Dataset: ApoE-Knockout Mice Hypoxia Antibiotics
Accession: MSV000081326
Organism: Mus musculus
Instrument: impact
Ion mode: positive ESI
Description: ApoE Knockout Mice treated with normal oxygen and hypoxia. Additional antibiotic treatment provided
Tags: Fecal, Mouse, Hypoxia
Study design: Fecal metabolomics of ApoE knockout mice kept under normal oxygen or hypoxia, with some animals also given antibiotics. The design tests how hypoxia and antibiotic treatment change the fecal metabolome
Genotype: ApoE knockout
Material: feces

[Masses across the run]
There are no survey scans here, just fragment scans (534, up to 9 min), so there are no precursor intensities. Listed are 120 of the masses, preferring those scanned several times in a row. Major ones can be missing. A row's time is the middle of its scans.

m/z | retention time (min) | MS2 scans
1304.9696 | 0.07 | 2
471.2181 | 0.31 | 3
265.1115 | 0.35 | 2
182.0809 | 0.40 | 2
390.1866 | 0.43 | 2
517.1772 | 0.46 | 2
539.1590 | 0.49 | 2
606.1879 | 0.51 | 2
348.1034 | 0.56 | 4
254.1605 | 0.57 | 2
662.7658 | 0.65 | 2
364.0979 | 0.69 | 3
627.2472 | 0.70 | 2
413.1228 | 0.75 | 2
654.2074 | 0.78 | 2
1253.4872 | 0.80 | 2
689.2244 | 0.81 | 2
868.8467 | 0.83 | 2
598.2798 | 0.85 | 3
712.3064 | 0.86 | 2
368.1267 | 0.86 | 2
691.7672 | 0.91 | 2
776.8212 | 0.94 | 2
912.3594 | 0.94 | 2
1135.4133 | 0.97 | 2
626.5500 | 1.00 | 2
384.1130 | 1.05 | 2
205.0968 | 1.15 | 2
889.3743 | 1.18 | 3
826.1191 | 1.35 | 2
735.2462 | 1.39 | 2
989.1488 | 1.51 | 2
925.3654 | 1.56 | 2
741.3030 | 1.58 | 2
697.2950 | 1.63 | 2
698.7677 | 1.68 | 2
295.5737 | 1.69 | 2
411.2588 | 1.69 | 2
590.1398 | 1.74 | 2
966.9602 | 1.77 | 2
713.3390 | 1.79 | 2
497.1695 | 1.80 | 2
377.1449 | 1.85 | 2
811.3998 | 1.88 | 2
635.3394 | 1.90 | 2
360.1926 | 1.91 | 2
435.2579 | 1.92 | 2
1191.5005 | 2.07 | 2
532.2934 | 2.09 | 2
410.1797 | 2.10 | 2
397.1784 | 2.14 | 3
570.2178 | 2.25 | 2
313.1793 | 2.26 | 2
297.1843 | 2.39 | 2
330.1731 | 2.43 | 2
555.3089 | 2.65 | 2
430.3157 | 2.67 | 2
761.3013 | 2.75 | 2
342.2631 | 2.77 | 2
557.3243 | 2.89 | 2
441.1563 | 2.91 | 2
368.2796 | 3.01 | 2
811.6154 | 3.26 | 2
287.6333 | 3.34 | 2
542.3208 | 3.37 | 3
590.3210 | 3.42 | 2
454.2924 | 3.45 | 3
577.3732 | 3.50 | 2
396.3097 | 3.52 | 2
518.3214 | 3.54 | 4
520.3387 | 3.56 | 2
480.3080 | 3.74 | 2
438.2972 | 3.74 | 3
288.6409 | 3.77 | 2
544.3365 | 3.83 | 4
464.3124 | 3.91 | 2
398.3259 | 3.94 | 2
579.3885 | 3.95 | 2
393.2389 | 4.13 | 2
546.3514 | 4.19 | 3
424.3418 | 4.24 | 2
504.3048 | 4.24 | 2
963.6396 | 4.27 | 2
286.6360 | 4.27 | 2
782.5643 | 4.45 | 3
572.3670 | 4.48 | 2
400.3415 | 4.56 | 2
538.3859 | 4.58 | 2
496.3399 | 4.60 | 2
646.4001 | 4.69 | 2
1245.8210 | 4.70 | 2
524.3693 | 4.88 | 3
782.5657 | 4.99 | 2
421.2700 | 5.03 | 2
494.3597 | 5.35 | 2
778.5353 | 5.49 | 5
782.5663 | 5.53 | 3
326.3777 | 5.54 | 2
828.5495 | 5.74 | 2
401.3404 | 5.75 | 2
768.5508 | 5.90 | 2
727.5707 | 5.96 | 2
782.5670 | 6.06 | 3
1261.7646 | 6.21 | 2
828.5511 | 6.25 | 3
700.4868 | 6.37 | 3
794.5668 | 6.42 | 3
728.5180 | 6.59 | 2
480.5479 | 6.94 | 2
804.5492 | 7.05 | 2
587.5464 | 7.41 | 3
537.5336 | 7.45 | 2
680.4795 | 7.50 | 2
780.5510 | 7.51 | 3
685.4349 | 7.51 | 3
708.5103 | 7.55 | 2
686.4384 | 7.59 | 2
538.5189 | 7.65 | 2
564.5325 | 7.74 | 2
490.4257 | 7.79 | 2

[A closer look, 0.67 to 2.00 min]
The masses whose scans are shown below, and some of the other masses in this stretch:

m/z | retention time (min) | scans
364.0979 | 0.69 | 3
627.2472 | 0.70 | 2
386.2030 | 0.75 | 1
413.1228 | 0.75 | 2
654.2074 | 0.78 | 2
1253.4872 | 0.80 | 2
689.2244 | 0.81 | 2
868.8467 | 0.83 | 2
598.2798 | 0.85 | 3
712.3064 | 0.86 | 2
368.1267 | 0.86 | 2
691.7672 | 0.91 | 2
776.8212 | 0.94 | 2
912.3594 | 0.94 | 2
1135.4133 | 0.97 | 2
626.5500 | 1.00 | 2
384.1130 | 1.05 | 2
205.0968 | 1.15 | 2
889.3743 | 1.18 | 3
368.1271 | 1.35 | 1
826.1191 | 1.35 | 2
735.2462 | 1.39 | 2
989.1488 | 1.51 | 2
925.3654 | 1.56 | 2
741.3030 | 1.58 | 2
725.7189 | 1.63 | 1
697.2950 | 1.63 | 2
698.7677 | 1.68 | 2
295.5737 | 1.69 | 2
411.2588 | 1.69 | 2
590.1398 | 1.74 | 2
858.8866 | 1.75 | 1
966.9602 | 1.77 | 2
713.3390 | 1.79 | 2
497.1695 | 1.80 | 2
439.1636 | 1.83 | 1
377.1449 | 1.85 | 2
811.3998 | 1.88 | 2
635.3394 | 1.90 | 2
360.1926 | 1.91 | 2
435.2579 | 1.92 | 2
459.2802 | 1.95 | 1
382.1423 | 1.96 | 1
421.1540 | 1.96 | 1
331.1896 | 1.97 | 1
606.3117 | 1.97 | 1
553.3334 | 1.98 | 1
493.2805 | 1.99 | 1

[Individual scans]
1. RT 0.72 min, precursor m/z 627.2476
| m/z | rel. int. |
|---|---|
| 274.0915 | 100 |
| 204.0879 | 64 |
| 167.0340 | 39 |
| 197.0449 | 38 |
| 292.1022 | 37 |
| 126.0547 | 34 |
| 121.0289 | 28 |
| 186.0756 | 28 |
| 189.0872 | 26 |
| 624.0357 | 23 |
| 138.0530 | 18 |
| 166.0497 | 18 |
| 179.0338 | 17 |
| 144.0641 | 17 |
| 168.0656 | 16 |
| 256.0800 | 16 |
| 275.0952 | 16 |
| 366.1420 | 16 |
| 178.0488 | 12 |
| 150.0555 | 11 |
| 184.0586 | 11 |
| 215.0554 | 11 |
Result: Low-mass fragments fit 168.0656 C8H10NO3+, 126.0547 C6H8NO2+. No confident formula. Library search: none.

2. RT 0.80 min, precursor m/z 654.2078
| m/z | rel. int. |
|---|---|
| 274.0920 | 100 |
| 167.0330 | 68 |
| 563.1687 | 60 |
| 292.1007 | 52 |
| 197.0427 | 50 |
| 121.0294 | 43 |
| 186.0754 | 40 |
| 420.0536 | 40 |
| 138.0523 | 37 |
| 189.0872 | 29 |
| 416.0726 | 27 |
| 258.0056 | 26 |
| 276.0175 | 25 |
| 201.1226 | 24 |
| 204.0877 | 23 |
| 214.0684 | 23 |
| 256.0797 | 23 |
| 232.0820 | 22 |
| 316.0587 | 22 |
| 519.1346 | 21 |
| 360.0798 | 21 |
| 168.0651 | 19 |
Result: Low-mass fragments fit 168.0651 C8H10NO3+. No confident formula. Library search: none.

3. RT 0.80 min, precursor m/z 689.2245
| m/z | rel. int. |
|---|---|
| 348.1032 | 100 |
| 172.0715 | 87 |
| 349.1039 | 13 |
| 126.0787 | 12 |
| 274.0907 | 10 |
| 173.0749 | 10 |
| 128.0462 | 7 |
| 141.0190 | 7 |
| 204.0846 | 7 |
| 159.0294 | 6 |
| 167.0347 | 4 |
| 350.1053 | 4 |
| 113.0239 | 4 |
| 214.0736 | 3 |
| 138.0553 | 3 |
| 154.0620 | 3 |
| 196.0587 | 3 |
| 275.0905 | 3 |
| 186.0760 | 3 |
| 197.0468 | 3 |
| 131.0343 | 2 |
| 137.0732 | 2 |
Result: Tentative composition C25H41N2O20+. Confidence 0.77. Likely class: Organooxygen compounds. This scan alone may not settle the call.
Peaks:
141.0190 C6H5O4+
159.0294 C6H7O5+
274.0907 C11H16NO7+
348.1032 C14H20O10+•

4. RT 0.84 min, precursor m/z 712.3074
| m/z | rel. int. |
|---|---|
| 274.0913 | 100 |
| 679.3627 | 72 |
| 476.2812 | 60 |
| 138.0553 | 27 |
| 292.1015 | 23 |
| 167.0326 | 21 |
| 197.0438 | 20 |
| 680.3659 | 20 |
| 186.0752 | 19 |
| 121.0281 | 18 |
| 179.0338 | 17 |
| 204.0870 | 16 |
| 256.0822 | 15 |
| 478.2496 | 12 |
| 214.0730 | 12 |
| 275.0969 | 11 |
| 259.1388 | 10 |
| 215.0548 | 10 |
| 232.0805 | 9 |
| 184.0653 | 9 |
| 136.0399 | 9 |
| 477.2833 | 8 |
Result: Low-mass fragments fit 138.0553 C7H8NO2+. No confident formula. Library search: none.

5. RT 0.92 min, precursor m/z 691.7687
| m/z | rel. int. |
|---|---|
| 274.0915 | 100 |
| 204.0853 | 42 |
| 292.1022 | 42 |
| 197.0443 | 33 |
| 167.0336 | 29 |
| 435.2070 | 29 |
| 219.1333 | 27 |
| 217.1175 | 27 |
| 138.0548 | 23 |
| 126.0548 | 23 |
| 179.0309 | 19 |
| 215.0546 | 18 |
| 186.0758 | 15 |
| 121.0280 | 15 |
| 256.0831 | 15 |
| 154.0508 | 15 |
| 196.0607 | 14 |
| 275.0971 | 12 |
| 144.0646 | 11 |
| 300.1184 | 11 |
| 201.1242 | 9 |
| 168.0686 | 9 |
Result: Low-mass fragments fit 144.0646 C6H10NO3+, 138.0548 C7H8NO2+, 126.0548 C6H8NO2+. No confident formula. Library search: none.

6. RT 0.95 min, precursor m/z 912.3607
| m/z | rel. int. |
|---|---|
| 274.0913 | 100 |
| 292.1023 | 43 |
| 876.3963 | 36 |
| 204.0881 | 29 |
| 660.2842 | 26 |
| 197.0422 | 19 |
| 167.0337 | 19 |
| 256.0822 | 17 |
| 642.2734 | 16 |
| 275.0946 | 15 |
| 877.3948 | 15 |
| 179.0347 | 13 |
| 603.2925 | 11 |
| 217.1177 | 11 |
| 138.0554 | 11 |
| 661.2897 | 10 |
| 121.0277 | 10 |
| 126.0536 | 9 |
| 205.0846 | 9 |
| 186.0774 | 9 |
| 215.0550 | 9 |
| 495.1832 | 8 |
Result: Low-mass fragments fit 138.0554 C7H8NO2+. No confident formula. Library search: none.

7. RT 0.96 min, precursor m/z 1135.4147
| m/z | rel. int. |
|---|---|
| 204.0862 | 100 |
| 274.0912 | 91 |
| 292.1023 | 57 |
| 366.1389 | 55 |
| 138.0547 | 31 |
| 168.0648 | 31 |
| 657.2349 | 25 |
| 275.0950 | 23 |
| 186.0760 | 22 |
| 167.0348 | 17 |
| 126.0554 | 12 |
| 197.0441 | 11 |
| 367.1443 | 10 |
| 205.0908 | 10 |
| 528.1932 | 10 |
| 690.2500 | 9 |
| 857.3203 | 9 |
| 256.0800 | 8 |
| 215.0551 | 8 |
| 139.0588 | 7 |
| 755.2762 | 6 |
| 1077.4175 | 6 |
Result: Low-mass fragments fit 138.0547 C7H8NO2+, 126.0554 C6H8NO2+. No confident formula. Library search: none.

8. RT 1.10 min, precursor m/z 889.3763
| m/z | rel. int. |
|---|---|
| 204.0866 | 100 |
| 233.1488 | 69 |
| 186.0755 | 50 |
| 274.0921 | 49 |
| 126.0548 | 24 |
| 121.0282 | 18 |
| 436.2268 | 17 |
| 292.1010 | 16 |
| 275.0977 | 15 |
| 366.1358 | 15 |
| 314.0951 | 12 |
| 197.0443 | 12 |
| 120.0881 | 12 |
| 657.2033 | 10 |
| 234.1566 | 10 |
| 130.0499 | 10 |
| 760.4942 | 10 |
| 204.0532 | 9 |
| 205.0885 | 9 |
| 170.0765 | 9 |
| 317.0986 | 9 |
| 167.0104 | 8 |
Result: Tentative composition C35H61N4O22+. Confidence 0.71.
Peaks:
121.0282 C7H5O2+
126.0548 C6H8NO2+
130.0499 C5H8NO3+
170.0765 C3H12N3O5+
186.0755 C8H12NO4+
197.0443 C9H9O5+
204.0866 C8H14NO5+
233.1488 C10H21N2O4+
274.0921 C11H16NO7+
317.0986 C12H17N2O8+
366.1358 C9H24N3O12+

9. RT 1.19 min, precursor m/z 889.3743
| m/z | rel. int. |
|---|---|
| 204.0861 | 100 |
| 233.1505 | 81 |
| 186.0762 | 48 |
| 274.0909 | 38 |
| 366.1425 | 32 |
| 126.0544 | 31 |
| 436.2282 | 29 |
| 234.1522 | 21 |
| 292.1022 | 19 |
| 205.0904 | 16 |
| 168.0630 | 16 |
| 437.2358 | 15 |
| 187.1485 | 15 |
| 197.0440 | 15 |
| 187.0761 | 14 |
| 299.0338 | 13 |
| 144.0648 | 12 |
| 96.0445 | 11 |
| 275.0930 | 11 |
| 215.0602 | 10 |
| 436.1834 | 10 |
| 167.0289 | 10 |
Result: Tentative composition C35H61N4O22+. Confidence 0.71.
Peaks:
96.0445 C5H6NO+
126.0544 C6H8NO2+
144.0648 C6H10NO3+
167.0289 C3H7N2O6+
186.0762 C8H12NO4+
187.1485 C14H19+
197.0440 C9H9O5+
204.0861 C8H14NO5+
274.0909 C11H16NO7+
292.1022 C11H18NO8+
366.1425 C17H22N2O7+•

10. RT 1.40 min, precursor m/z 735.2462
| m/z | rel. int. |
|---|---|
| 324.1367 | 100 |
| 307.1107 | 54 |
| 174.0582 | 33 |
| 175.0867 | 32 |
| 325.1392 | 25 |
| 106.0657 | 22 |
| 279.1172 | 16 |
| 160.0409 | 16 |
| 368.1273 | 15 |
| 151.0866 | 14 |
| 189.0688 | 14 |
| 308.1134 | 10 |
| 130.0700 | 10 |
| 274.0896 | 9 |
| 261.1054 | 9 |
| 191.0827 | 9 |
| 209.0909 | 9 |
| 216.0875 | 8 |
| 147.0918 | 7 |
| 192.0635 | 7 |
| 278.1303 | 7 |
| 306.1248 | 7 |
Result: Tentative composition C32H43N6O10S2+. Confidence 0.89. Likely class: Carboxylic acids and derivatives.
Peaks:
106.0657 C7H8N+
147.0918 C9H11N2+
151.0866 C8H11N2O+
174.0582 C7H12NO2S+
175.0867 C10H11N2O+
209.0909 C10H13N2O3+
261.1054 C14H17N2OS+
306.1248 C6H20N5O9+

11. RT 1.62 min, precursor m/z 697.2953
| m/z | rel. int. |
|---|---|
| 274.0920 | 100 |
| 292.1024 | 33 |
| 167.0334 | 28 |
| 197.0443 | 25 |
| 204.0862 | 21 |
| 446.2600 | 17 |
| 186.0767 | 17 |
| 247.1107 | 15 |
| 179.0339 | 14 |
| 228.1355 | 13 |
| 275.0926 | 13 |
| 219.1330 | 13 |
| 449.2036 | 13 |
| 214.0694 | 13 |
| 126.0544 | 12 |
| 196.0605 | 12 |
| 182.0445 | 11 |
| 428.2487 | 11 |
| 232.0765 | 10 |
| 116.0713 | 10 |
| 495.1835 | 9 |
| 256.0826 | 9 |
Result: No confident formula. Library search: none.

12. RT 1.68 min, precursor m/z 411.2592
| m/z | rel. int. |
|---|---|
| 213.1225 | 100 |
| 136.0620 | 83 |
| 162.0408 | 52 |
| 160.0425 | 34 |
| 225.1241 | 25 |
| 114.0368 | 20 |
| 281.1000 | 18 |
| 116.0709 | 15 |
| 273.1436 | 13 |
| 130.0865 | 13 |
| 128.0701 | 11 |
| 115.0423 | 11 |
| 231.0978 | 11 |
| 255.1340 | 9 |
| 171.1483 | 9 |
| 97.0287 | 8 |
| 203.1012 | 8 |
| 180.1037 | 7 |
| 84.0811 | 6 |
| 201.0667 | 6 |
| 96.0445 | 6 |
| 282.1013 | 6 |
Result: [M+H]+ of C20H34N4O5; probably CC(C)C(N)C(=O)NC(C(=O)N1CCCC1C(=O)N1CCCC1C(=O)O)C(C)C or a near isomer. Confidence 0.70. Likely class: Polypeptides.
Peaks:
84.0811 C5H10N+
96.0445 C5H6NO+
97.0287 C5H5O2+
115.0423 C8H5N+•
116.0709 C5H10NO2+
128.0701 C6H10NO2+
130.0865 C6H12NO2+
136.0620 C7H8N2O+•
171.1483 C9H19N2O+
213.1225 C10H17N2O3+ (loss of C10H18N2O2)
225.1241 C11H17N2O3+ (loss of C9H18N2O2)
231.0978 C9H15N2O5+ (loss of C11H20N2)
255.1340 C12H19N2O4+ (loss of C8H16N2O)
273.1436 C12H21N2O5+ (loss of C8H14N2)
281.1000 C12H15N3O5+•

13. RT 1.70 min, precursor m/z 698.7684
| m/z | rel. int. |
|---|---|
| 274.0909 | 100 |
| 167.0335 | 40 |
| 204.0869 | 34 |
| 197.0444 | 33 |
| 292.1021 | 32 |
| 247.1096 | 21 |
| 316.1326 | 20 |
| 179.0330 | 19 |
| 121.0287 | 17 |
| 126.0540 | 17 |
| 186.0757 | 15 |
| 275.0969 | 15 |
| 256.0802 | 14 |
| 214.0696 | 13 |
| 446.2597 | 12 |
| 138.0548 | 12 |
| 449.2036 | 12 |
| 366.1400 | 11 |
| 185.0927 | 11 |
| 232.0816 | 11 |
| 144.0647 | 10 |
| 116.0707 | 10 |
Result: Low-mass fragments fit 144.0647 C6H10NO3+, 138.0548 C7H8NO2+, 116.0707 C5H10NO2+. No confident formula. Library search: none.

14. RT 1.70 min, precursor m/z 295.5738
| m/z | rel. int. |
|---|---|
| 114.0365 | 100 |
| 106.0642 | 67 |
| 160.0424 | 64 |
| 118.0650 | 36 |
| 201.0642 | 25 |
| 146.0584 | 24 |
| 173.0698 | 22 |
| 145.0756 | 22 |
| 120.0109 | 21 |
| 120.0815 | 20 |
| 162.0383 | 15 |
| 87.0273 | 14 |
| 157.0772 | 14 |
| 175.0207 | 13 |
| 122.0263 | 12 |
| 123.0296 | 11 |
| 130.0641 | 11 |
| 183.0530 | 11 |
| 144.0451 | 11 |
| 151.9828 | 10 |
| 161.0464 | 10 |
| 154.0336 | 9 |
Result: No confident formula. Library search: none.

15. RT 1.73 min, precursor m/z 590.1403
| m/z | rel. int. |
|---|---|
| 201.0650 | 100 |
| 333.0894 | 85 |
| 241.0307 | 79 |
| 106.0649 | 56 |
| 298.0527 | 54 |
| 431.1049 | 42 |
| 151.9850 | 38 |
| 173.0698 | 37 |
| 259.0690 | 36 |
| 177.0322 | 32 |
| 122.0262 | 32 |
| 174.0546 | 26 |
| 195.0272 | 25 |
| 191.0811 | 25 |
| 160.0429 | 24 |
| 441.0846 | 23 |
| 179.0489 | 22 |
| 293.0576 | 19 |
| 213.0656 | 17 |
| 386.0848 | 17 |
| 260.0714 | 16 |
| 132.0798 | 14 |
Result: C22H32N5O8S3+; most likely C22H31N5O8S3 as [M+H]+. No structure assigned. Confidence 0.82.
Peaks:
106.0649 C7H8N+
122.0262 C3H8NO2S+
132.0798 C9H10N+
160.0429 C6H10NO2S+
173.0698 C10H9N2O+
174.0546 C10H8NO2+
177.0322 C5H9N2O3S+
191.0811 C10H11N2O2+
195.0272 C7H5N3O4+•
431.1049 C16H23N4O6S2+ (loss of C6H9NO2S)
Structure candidates for C22H31N5O8S3 [M+H]+, most likely first:
CC1(C)SC(C(NC(=O)C(N)c2ccccc2)C(=O)NC(CSSCC(N)C(=O)O)C(=O)O)NC1C(=O)O (in silico), p=21%
something else, p=79%

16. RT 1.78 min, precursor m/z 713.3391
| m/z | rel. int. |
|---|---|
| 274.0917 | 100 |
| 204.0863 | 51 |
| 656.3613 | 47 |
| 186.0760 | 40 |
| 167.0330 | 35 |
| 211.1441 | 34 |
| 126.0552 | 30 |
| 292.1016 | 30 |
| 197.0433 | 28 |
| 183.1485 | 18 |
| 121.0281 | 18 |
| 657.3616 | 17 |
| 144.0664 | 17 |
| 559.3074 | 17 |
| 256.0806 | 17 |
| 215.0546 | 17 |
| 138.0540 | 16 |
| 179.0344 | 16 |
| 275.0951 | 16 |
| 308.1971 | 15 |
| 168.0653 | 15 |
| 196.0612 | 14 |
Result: Low-mass fragments fit 168.0653 C8H10NO3+, 126.0552 C6H8NO2+. No confident formula. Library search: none.

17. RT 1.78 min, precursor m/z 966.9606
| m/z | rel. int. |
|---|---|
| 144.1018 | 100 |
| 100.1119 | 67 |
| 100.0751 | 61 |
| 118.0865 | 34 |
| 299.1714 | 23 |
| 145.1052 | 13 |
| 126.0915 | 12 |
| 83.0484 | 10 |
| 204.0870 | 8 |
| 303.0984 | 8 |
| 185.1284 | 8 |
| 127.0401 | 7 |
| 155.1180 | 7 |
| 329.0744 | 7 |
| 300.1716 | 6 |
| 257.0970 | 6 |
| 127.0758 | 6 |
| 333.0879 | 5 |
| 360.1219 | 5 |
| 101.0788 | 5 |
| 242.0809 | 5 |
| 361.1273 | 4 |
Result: Low-mass fragments fit 155.1180 C8H15N2O+, 144.1018 C7H14NO2+, 127.0758 C7H11O2+, 126.0915 C7H12NO+, 118.0865 C5H12NO2+, 100.1119 C6H14N+. No confident formula. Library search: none.

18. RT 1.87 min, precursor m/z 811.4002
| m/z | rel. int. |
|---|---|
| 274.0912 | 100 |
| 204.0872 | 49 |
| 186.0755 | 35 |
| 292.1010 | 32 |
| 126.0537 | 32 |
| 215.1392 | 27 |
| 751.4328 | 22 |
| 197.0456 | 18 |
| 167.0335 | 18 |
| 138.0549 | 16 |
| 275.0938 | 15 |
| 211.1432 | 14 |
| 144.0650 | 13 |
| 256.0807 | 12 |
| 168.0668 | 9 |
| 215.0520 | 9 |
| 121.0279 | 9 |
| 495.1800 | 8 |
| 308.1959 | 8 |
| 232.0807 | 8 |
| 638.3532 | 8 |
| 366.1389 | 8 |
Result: Low-mass fragments fit 144.0650 C6H10NO3+, 138.0549 C7H8NO2+. No confident formula. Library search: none.

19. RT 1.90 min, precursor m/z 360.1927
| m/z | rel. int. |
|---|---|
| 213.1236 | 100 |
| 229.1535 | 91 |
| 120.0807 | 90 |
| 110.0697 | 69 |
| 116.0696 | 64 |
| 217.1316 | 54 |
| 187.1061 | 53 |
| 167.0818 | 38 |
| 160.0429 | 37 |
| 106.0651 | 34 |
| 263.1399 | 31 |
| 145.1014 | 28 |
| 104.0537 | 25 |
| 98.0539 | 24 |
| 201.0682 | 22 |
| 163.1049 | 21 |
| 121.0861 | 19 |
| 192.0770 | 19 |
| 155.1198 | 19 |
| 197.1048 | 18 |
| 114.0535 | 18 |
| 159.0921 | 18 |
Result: Tentative composition C19H26N3O4+. This scan alone may not settle the call. Confidence 0.72.
Peaks:
106.0651 C7H8N+
116.0696 C5H10NO2+
120.0807 C8H10N+
145.1014 C11H13+
159.0921 C10H11N2+
167.0818 C8H11N2O2+ (loss of C11H15NO2)
192.0770 C9H10N3O2+ (loss of C10H16O2)
197.1048 C10H15NO3+•
213.1236 C10H17N2O3+ (loss of C9H9NO)
229.1535 C11H21N2O3+ (loss of C8H5NO)
Structure candidates for C19H25N3O4 [M+H]+, most likely first:
Phe-Pro-Pro, NC(Cc1ccccc1)C(=O)N1CCCC1C(=O)N1CCCC1C(=O)O, p=23%
Pro-Phe-Pro, O=C(NC(Cc1ccccc1)C(=O)N1CCCC1C(=O)O)C1CCCN1, p=6%
something else, p=71%

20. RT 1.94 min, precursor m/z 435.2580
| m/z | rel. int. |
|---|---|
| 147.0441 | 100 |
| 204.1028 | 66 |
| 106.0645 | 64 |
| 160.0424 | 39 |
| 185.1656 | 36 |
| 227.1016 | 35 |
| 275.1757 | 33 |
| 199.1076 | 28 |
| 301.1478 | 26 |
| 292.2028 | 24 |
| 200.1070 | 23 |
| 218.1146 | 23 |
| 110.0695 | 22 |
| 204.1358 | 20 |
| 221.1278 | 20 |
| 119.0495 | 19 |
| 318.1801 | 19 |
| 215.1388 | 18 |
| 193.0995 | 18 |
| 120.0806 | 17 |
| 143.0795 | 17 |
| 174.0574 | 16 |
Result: Low-mass fragments fit 120.0806 C8H10N+, 106.0645 C7H8N+. Possible markers: 120.0806 (phenylalanine immonium). No confident formula. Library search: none.

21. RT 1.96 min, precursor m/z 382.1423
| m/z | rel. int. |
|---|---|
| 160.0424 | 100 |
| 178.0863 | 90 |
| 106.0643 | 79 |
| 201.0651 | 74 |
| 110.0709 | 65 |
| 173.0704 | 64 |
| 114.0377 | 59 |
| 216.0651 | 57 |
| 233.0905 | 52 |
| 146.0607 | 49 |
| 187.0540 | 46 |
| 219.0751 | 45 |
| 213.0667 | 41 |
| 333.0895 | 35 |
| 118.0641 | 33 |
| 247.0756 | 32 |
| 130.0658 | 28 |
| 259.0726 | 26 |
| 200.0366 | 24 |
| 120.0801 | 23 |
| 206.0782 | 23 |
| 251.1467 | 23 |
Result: C17H24N3O5S+; most likely C17H23N3O5S as [M+H]+. No structure assigned. Confidence 0.82. Likely class: Carboxylic acids and derivatives.
Peaks:
106.0643 C7H8N+
110.0709 C5H8N3+
114.0377 C5H8NS+
118.0641 C8H8N+
120.0801 C8H10N+
130.0658 C9H8N+
146.0607 C9H8NO+
160.0424 C6H10NO2S+
173.0704 C10H9N2O+
178.0863 C10H12NO2+
201.0651 C11H9N2O2+ (loss of C6H15NO3S)
219.0751 C11H11N2O3+ (loss of C6H13NO2S)
251.1467 C15H23OS+ (loss of C2HN3O4)
333.0895 C16H17N2O4S+
Structure candidates for C17H23N3O5S [M+H]+, most likely first:
COC(=O)C(NC(=O)C(N)c1ccccc1)C1NC(C(=O)O)C(C)(C)S1 (in silico), p=8%
CC1(C)SC(CC(NC(=O)C(N)c2ccccc2)C(=O)O)NC1C(=O)O, p=3%
something else, p=89%

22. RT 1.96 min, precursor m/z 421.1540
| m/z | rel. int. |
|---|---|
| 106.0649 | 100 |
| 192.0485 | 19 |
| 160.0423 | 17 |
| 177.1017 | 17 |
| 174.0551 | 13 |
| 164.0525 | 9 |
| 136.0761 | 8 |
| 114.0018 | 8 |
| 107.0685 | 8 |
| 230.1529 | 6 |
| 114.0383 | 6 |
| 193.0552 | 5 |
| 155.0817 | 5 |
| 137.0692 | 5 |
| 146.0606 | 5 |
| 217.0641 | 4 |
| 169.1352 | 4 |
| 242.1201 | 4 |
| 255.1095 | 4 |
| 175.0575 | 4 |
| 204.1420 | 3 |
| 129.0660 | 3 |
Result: Tentatively CC(N)C(=O)NC(C(=O)NC1C(=O)N2C1SC(C)(C)C2C(=O)O)c1ccccc1 or a related isomer (C19H24N4O5S, [M+H]+). Confidence 0.58. Likely class: Peptidomimetics.
Peaks:
106.0649 C7H8N+
136.0761 C8H10NO+
146.0606 C9H8NO+
155.0817 C7H11N2O2+
160.0423 C6H10NO2S+
164.0525 C9H10NS+
174.0551 C10H8NO2+
177.1017 C10H13N2O+
230.1529 C15H20NO+ (loss of C4H5N3O4S)

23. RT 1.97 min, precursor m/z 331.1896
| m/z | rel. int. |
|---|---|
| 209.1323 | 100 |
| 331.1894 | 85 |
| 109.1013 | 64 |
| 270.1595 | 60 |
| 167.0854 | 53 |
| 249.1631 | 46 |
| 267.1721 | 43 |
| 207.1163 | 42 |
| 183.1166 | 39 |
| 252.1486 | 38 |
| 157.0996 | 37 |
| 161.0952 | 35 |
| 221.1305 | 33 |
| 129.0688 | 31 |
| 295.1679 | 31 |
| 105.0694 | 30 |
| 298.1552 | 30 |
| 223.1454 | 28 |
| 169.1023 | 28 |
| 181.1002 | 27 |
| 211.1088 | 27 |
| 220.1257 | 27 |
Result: Mass differences fit 2 H2O to 295.1679. Low-mass fragments fit 109.1013 C8H13+, 105.0694 C8H9+. No confident formula. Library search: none.

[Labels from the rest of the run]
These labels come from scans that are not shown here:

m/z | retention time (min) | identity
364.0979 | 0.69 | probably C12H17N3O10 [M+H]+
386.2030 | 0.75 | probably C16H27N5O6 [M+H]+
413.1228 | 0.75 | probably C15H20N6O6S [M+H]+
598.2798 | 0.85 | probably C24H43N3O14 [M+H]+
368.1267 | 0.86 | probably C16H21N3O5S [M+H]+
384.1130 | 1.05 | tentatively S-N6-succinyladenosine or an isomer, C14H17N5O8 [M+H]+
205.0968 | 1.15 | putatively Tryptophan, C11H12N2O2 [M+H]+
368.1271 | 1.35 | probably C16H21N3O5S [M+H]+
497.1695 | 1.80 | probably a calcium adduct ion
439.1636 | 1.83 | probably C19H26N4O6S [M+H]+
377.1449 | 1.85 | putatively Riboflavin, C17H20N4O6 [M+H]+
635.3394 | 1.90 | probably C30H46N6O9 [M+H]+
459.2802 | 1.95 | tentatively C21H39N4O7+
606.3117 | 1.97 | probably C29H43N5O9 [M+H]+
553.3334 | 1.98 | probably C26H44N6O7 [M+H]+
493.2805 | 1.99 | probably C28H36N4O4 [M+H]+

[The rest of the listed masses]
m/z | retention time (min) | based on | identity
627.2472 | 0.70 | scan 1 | not assigned
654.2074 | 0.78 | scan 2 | not assigned
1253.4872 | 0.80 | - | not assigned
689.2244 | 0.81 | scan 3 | tentatively C25H41N2O20+
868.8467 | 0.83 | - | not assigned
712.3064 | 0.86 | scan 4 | not assigned
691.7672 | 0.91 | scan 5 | not assigned
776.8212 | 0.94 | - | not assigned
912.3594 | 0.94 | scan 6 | not assigned
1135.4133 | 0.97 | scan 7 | not assigned
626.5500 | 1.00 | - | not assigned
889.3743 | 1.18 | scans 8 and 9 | tentatively C35H61N4O22+
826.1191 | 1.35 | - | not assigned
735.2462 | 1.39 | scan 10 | tentatively C32H43N6O10S2+
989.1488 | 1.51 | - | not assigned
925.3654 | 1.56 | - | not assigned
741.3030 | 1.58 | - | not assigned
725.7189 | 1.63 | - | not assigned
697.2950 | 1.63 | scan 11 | not assigned
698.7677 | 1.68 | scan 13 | not assigned
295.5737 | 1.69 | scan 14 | not assigned
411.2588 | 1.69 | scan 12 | likely CC(C)C(N)C(=O)NC(C(=O)N1CCCC1C(=O)N1CCCC1C(=O)O)C(C)C or an isomer, C20H34N4O5 [M+H]+
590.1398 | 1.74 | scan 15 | probably C22H31N5O8S3 [M+H]+
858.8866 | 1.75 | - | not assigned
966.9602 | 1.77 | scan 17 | not assigned
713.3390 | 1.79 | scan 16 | not assigned
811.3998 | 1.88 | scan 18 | not assigned
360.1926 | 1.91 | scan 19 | tentatively C19H26N3O4+
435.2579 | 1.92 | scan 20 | not assigned
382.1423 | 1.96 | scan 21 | probably C17H23N3O5S [M+H]+
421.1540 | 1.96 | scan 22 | tentatively CC(N)C(=O)NC(C(=O)NC1C(=O)N2C1SC(C)(C)C2C(=O)O)c1ccccc1 or an isomer, C19H24N4O5S [M+H]+
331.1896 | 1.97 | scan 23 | not assigned